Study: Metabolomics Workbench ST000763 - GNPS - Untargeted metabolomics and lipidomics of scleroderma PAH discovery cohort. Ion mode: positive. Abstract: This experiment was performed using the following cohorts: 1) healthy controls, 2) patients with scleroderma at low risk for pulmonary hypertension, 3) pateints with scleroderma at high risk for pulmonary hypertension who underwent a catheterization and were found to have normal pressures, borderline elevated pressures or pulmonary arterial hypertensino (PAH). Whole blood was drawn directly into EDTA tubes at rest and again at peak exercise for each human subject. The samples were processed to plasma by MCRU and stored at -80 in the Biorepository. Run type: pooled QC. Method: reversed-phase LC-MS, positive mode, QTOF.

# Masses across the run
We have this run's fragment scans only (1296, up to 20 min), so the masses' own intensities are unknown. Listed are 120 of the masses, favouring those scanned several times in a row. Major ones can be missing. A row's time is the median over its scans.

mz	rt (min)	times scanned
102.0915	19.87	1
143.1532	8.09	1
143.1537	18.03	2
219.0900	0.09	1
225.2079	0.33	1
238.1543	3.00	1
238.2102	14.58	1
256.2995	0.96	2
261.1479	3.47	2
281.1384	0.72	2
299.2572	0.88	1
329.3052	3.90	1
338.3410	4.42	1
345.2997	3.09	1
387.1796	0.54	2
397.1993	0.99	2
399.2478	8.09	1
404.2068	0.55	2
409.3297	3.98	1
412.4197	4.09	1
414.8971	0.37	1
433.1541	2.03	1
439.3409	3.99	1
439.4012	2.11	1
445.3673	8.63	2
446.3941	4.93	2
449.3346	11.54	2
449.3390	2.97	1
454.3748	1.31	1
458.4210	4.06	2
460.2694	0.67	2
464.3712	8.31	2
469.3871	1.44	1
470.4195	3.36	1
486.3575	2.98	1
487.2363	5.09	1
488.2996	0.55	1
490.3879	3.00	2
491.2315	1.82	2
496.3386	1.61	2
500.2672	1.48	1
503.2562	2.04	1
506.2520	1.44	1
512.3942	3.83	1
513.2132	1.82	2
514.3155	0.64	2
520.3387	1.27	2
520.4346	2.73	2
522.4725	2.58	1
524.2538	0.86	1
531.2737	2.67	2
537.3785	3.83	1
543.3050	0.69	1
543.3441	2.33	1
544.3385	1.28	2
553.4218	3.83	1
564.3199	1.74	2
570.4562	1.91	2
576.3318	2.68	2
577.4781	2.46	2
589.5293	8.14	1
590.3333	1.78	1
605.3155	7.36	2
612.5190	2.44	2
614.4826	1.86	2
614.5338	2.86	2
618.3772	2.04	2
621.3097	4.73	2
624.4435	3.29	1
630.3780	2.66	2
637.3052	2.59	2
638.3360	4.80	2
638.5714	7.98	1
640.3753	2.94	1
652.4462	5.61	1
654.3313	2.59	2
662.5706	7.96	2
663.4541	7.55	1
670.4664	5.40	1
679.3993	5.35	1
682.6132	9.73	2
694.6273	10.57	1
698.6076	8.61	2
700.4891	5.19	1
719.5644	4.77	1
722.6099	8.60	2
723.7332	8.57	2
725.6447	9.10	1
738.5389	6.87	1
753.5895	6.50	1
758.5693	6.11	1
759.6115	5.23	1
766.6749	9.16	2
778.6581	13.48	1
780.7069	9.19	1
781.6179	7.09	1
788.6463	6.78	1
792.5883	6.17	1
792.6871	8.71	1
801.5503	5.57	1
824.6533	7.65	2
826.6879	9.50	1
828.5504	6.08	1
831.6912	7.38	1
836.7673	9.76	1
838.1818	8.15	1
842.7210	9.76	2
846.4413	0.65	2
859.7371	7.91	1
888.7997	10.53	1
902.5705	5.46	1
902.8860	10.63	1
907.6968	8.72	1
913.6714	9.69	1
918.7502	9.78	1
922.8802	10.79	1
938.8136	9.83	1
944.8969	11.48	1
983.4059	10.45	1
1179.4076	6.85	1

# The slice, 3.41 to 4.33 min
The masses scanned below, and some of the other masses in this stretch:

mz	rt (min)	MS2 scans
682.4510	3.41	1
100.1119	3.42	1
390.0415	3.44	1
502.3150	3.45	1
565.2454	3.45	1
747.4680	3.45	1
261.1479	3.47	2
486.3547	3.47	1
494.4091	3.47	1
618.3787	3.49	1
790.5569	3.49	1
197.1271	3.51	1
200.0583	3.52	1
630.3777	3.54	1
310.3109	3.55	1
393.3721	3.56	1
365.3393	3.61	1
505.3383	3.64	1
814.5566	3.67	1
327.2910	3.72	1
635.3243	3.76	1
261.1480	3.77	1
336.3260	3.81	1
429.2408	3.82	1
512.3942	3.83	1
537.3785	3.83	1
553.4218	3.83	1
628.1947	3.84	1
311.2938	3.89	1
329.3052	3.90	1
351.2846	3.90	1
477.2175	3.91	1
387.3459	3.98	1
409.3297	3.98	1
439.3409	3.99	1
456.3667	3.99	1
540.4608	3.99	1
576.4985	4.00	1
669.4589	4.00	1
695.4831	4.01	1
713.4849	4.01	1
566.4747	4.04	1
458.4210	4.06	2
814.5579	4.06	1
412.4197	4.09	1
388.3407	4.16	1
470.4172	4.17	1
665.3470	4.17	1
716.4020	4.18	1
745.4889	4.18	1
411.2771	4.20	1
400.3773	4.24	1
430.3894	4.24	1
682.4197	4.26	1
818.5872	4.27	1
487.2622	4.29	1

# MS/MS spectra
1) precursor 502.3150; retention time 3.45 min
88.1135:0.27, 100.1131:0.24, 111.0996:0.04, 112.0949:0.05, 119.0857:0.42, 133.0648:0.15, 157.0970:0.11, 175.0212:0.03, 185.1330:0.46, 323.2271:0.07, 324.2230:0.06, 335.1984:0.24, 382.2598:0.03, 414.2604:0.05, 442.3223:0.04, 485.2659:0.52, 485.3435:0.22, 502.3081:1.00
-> By mass alone: 119.0857 C9H11+, 100.1131 C6H14N+. Formula: undetermined. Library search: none.

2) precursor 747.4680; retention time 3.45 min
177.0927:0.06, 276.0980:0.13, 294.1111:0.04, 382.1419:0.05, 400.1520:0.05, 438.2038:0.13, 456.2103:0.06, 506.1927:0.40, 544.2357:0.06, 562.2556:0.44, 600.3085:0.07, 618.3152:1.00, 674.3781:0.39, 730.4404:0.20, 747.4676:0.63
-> Precursor loses NH3 to 730.4404. Formula candidates: C43H63N4O7+, score 0.23. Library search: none.

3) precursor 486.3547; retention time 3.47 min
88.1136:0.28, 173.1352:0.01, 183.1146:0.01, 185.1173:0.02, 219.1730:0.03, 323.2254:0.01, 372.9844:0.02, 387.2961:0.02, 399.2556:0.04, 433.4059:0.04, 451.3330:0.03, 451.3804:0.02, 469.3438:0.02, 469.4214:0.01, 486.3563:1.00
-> Tentative composition C28H49NNaO4+. This ion alone may not settle the call.

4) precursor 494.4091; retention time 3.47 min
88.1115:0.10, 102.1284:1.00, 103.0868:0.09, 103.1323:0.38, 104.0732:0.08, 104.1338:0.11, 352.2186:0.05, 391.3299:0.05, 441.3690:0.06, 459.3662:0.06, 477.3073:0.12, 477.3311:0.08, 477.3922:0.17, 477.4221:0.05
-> By mass alone: 103.0868 C4H11N2O+, 102.1284 C6H16N+, 88.1115 C5H14N+. Formula: undetermined. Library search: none.

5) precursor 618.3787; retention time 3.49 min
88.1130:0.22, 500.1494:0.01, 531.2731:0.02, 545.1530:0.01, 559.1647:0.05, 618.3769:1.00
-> By mass alone: 88.1130 C5H14N+. Formula candidates: C38H52NO6+, score 0.15. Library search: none.

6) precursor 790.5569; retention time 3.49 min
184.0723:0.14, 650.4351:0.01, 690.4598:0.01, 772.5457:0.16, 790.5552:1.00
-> Tentative composition C42H81NO10P+. Estimated probability 0.90.
Annotated peaks:
  184.0723 = C5H15NO4P+
  650.4351 = C33H65NO9P+ loss of C9H16O
  772.5457 = C42H79NO9P+ loss of H2O
  790.5552 = C42H81NO10P+ precursor

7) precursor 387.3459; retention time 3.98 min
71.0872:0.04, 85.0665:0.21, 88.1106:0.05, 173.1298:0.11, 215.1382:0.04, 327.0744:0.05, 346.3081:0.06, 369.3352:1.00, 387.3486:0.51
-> Likely formula C23H46O4 ([M+H]+, ion C23H47O4+). This scan alone may not settle the call. Estimated probability 0.86.
Annotated peaks:
  369.3352 = C23H45O3+ loss of H2O
  387.3486 = C23H47O4+ precursor

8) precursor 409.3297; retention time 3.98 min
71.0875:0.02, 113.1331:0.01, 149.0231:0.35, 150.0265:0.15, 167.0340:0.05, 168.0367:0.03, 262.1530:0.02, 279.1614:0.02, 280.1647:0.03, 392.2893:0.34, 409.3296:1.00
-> Appears at about the same time as scan 7, and the two masses fit one molecule, C23H46O4, as [M+H]+ there and [M+Na]+ here. So this ion is probably C23H46NaO4+.

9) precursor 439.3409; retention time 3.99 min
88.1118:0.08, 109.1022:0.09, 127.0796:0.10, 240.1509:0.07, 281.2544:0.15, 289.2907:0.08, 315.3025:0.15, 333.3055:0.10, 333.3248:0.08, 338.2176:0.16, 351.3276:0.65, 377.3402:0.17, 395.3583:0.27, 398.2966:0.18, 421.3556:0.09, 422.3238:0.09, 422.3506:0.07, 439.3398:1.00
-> Tentative composition C26H47O5+. This scan alone may not settle the call.

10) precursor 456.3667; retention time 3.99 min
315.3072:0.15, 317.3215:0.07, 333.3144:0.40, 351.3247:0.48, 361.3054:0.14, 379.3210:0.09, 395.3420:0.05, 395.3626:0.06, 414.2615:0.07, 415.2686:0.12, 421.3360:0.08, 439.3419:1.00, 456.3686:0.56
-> Likely formula C26H46O5 ([M+NH4]+, ion C26H50NO5+). Estimated probability 0.96.
Annotated peaks:
  317.3215 = C23H41+ loss of C3H9NO5
  333.3144 = C23H41O+ loss of C3H9NO4
  351.3247 = C23H43O2+ loss of C3H7NO3
  379.3210 = C24H43O3+ loss of C2H7NO2
  439.3419 = C26H47O5+ loss of NH3
  456.3686 = C26H50NO5+ precursor
Possible structures for C26H46O5 [M+NH4]+ (probability):
  CCCCCCCCCCCCCCCCCC=C1CC(CO)(COC(C)=O)OC1=O, p=46%
  not listed, p=54%

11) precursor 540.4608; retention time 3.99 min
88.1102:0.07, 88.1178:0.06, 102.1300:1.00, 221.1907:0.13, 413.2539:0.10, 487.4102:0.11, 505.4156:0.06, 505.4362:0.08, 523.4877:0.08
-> Tentative composition C32H62NO5+. This scan alone may not settle the call.

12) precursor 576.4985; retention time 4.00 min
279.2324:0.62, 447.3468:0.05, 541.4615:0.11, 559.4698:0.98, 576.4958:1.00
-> Composition C36H66NO4+; not identified further. Estimated probability 1.00.
Annotated peaks:
  279.2324 = C18H31O2+
  447.3468 = C28H47O4+ loss of C8H19N
  541.4615 = C36H61O3+ loss of H2O + NH3
  559.4698 = C36H63O4+ loss of NH3
  576.4958 = C36H66NO4+ precursor

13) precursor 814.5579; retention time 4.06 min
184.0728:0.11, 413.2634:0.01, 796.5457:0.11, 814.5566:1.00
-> Likely the lipid PC 36:4;O2 (C44H80NO10P, [M+H]+). Estimated probability 0.73.
Annotated peaks:
  184.0728 = C5H15NO4P+
  796.5457 = C44H79NO9P+ loss of H2O
  814.5566 = C44H81NO10P+ precursor

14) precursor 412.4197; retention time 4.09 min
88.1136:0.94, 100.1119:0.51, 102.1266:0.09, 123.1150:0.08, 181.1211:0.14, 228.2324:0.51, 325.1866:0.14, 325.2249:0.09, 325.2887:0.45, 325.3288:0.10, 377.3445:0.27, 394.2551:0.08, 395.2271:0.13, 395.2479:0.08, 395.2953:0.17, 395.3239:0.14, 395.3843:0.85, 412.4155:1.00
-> By mass alone: 102.1266 C6H16N+, 100.1119 C6H14N+. Formula: undetermined. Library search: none.

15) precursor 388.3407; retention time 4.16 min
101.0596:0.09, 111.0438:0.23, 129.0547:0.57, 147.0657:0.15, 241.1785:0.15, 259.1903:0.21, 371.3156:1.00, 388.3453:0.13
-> Composition C22H46NO4+; not identified further. Estimated probability 1.00.
Annotated peaks:
  101.0596 = C5H9O2+
  111.0438 = C6H7O2+
  129.0547 = C6H9O3+
  147.0657 = C6H11O4+
  259.1903 = C14H27O4+ loss of C8H19N
  371.3156 = C22H43O4+ loss of NH3
  388.3453 = C22H46NO4+ precursor

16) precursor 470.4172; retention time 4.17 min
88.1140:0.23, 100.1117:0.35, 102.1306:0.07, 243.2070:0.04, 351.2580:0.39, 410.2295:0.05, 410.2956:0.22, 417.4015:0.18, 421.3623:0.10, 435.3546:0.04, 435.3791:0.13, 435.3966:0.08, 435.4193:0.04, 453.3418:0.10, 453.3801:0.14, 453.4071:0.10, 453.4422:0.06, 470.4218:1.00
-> Tentative composition C28H56NO4+. This spectrum alone may not be enough to confirm it.

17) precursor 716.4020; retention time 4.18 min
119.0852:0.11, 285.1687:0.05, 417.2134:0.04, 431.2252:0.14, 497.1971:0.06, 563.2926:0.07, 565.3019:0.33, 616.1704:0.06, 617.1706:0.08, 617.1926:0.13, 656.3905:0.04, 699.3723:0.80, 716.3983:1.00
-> By mass alone: 119.0852 C9H11+. Formula candidates: C43H55N3NaO5+, score 0.10; C43H53F3N3O3+, score 0.09; C42H55FN3O6+, score 0.08. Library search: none.

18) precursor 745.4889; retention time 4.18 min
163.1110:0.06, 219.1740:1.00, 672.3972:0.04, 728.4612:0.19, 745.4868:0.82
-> [M+NH4]+ of C44H61N3O6; best candidate, uncertain: CC(C)(C)c1cc(Cn2c(=O)n(Cc3cc(C(C)(C)C)c(O)c(C(C)(C)C)c3)c(=O)n(Cc3cc(C(C)(C)C)c(O)c(C(C)(C)C)c3)c2=O)ccc1O. Estimated probability 0.67.
Annotated peaks:
  163.1110 = C11H15O+
  219.1740 = C15H23O+
  672.3972 = C40H54N3O6+ loss of C4H11N
  728.4612 = C44H62N3O6+ loss of NH3
  745.4868 = C44H65N4O6+ precursor
Possible structures for C44H61N3O6 [M+NH4]+ (probability):
  CC(C)(C)c1cc(Cn2c(=O)n(Cc3cc(C(C)(C)C)c(O)c(C(C)(C)C)c3)c(=O)n(Cc3cc(C(C)(C)C)c(O)c(C(C)(C)C)c3)c2=O)ccc1O, p=67%
  not listed, p=33%

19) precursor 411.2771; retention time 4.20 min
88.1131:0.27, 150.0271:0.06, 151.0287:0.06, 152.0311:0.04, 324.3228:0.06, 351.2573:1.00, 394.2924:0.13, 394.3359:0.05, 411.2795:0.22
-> Precursor loses C2H4O2 to 351.2573. By mass alone: 88.1131 C5H14N+. Formula: undetermined. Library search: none.

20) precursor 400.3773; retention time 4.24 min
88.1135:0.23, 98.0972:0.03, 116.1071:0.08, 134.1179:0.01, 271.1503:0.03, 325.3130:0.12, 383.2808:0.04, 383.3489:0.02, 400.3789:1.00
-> Likely formula C24H49NO3 ([M+H]+, ion C24H50NO3+).

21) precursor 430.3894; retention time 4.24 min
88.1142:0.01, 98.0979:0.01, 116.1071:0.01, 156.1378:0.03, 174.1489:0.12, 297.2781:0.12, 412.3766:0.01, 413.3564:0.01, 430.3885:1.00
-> Likely formula C25H51NO4 ([M+H]+, ion C25H52NO4+). Estimated probability 0.98.
Annotated peaks:
  116.1071 = C6H14NO+
  156.1378 = C9H18NO+
  174.1489 = C9H20NO2+
  297.2781 = C19H37O2+ loss of C6H15NO2
  412.3766 = C25H50NO3+ loss of H2O
  430.3885 = C25H52NO4+ precursor
Possible structures for C25H51NO4 [M+H]+ (probability):
  CCCCCCCCCCCCCCCC(=O)OC(C)CN(CC(C)O)CC(C)O (in silico), p=17%
  not listed, p=83%

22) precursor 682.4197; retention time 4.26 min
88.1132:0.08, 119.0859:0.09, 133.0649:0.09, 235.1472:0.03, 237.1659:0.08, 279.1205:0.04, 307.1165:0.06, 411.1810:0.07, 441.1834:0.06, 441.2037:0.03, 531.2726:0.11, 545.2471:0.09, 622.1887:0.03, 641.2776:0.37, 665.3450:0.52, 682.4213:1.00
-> By mass alone: 119.0859 C9H11+, 88.1132 C5H14N+. Formula: undetermined. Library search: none.

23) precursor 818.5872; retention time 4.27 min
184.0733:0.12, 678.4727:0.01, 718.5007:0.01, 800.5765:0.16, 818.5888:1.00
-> Likely formula C44H84NO10P ([M+H]+, ion C44H85NO10P+). Estimated probability 0.80. Class: Glycerophospholipids.
Annotated peaks:
  184.0733 = C5H15NO4P+
  678.4727 = C35H69NO9P+ loss of C9H16O
  718.5007 = C38H73NO9P+ loss of C6H12O
  800.5765 = C44H83NO9P+ loss of H2O
  818.5888 = C44H85NO10P+ precursor

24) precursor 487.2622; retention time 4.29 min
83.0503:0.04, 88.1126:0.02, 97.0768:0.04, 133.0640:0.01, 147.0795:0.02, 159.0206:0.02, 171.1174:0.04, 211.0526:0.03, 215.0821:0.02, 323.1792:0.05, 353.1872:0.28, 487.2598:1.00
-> By mass alone: 171.1174 C13H15+, 97.0768 C5H9N2+, 88.1126 C5H14N+, 83.0503 C5H7O+. Formula candidates: C27H39N2O4S+, score 0.20. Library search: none.

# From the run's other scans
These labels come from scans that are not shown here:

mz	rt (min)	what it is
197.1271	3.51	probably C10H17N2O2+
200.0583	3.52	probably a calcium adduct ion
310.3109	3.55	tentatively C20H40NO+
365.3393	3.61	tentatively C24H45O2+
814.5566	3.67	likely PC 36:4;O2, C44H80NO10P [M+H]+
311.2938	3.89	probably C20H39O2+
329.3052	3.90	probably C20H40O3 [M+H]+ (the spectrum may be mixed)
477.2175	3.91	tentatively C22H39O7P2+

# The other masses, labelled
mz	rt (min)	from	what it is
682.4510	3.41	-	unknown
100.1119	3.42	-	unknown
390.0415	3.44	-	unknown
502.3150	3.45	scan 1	unknown
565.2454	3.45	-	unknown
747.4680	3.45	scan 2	unknown
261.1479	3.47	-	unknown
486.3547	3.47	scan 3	tentatively C28H49NNaO4+
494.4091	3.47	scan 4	unknown
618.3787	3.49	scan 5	unknown
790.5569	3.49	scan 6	tentatively C42H81NO10P+
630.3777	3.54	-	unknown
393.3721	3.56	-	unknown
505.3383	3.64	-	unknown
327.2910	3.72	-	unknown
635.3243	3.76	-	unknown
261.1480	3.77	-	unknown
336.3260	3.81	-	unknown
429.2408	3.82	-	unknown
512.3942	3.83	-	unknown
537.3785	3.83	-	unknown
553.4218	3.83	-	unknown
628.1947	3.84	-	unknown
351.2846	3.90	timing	probably [M+Na]+ of the molecule that gives 329.3052 (C20H40O3)
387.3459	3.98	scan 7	probably C23H46O4 [M+H]+
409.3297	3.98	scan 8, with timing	probably [M+Na]+ of the molecule that gives 387.3459 (C23H46O4)
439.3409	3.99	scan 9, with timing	probably [M+H]+ of the molecule that gives 456.3667 (C26H46O5)
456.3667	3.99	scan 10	probably C26H46O5 [M+NH4]+
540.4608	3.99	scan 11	tentatively C32H62NO5+
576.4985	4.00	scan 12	C36H66NO4+
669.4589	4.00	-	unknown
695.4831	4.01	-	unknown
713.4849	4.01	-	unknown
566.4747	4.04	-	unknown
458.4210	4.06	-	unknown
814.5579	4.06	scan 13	likely PC 36:4;O2, C44H80NO10P [M+H]+
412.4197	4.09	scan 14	unknown
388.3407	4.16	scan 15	C22H46NO4+
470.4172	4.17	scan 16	tentatively C28H56NO4+
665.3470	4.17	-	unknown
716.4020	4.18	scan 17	unknown
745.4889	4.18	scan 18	tentatively CC(C)(C)c1cc(Cn2c(=O)n(Cc3cc(C(C)(C)C)c(O)c(C(C)(C)C)c3)c(=O)n(Cc3cc(C(C)(C)C)c(O)c(C(C)(C)C)c3)c2=O)ccc1O, C44H61N3O6 [M+NH4]+, usually a lab contaminant
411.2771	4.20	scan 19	unknown
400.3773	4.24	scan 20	probably C24H49NO3 [M+H]+
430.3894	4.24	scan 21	probably C25H51NO4 [M+H]+
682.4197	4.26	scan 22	unknown
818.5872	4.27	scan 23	probably C44H84NO10P [M+H]+
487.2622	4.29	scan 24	unknown

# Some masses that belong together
- At 3.90 min, 2 masses probably come from one molecule, C20H40O3: 329.3052 [M+H]+ and 351.2846 [M+Na]+.
- At 3.98 min, 2 masses probably come from one molecule, C23H46O4: 387.3459 [M+H]+ and 409.3297 [M+Na]+.
- At 3.99 min, 2 masses probably come from one molecule, C26H46O5: 456.3667 [M+NH4]+ and 439.3409 [M+H]+.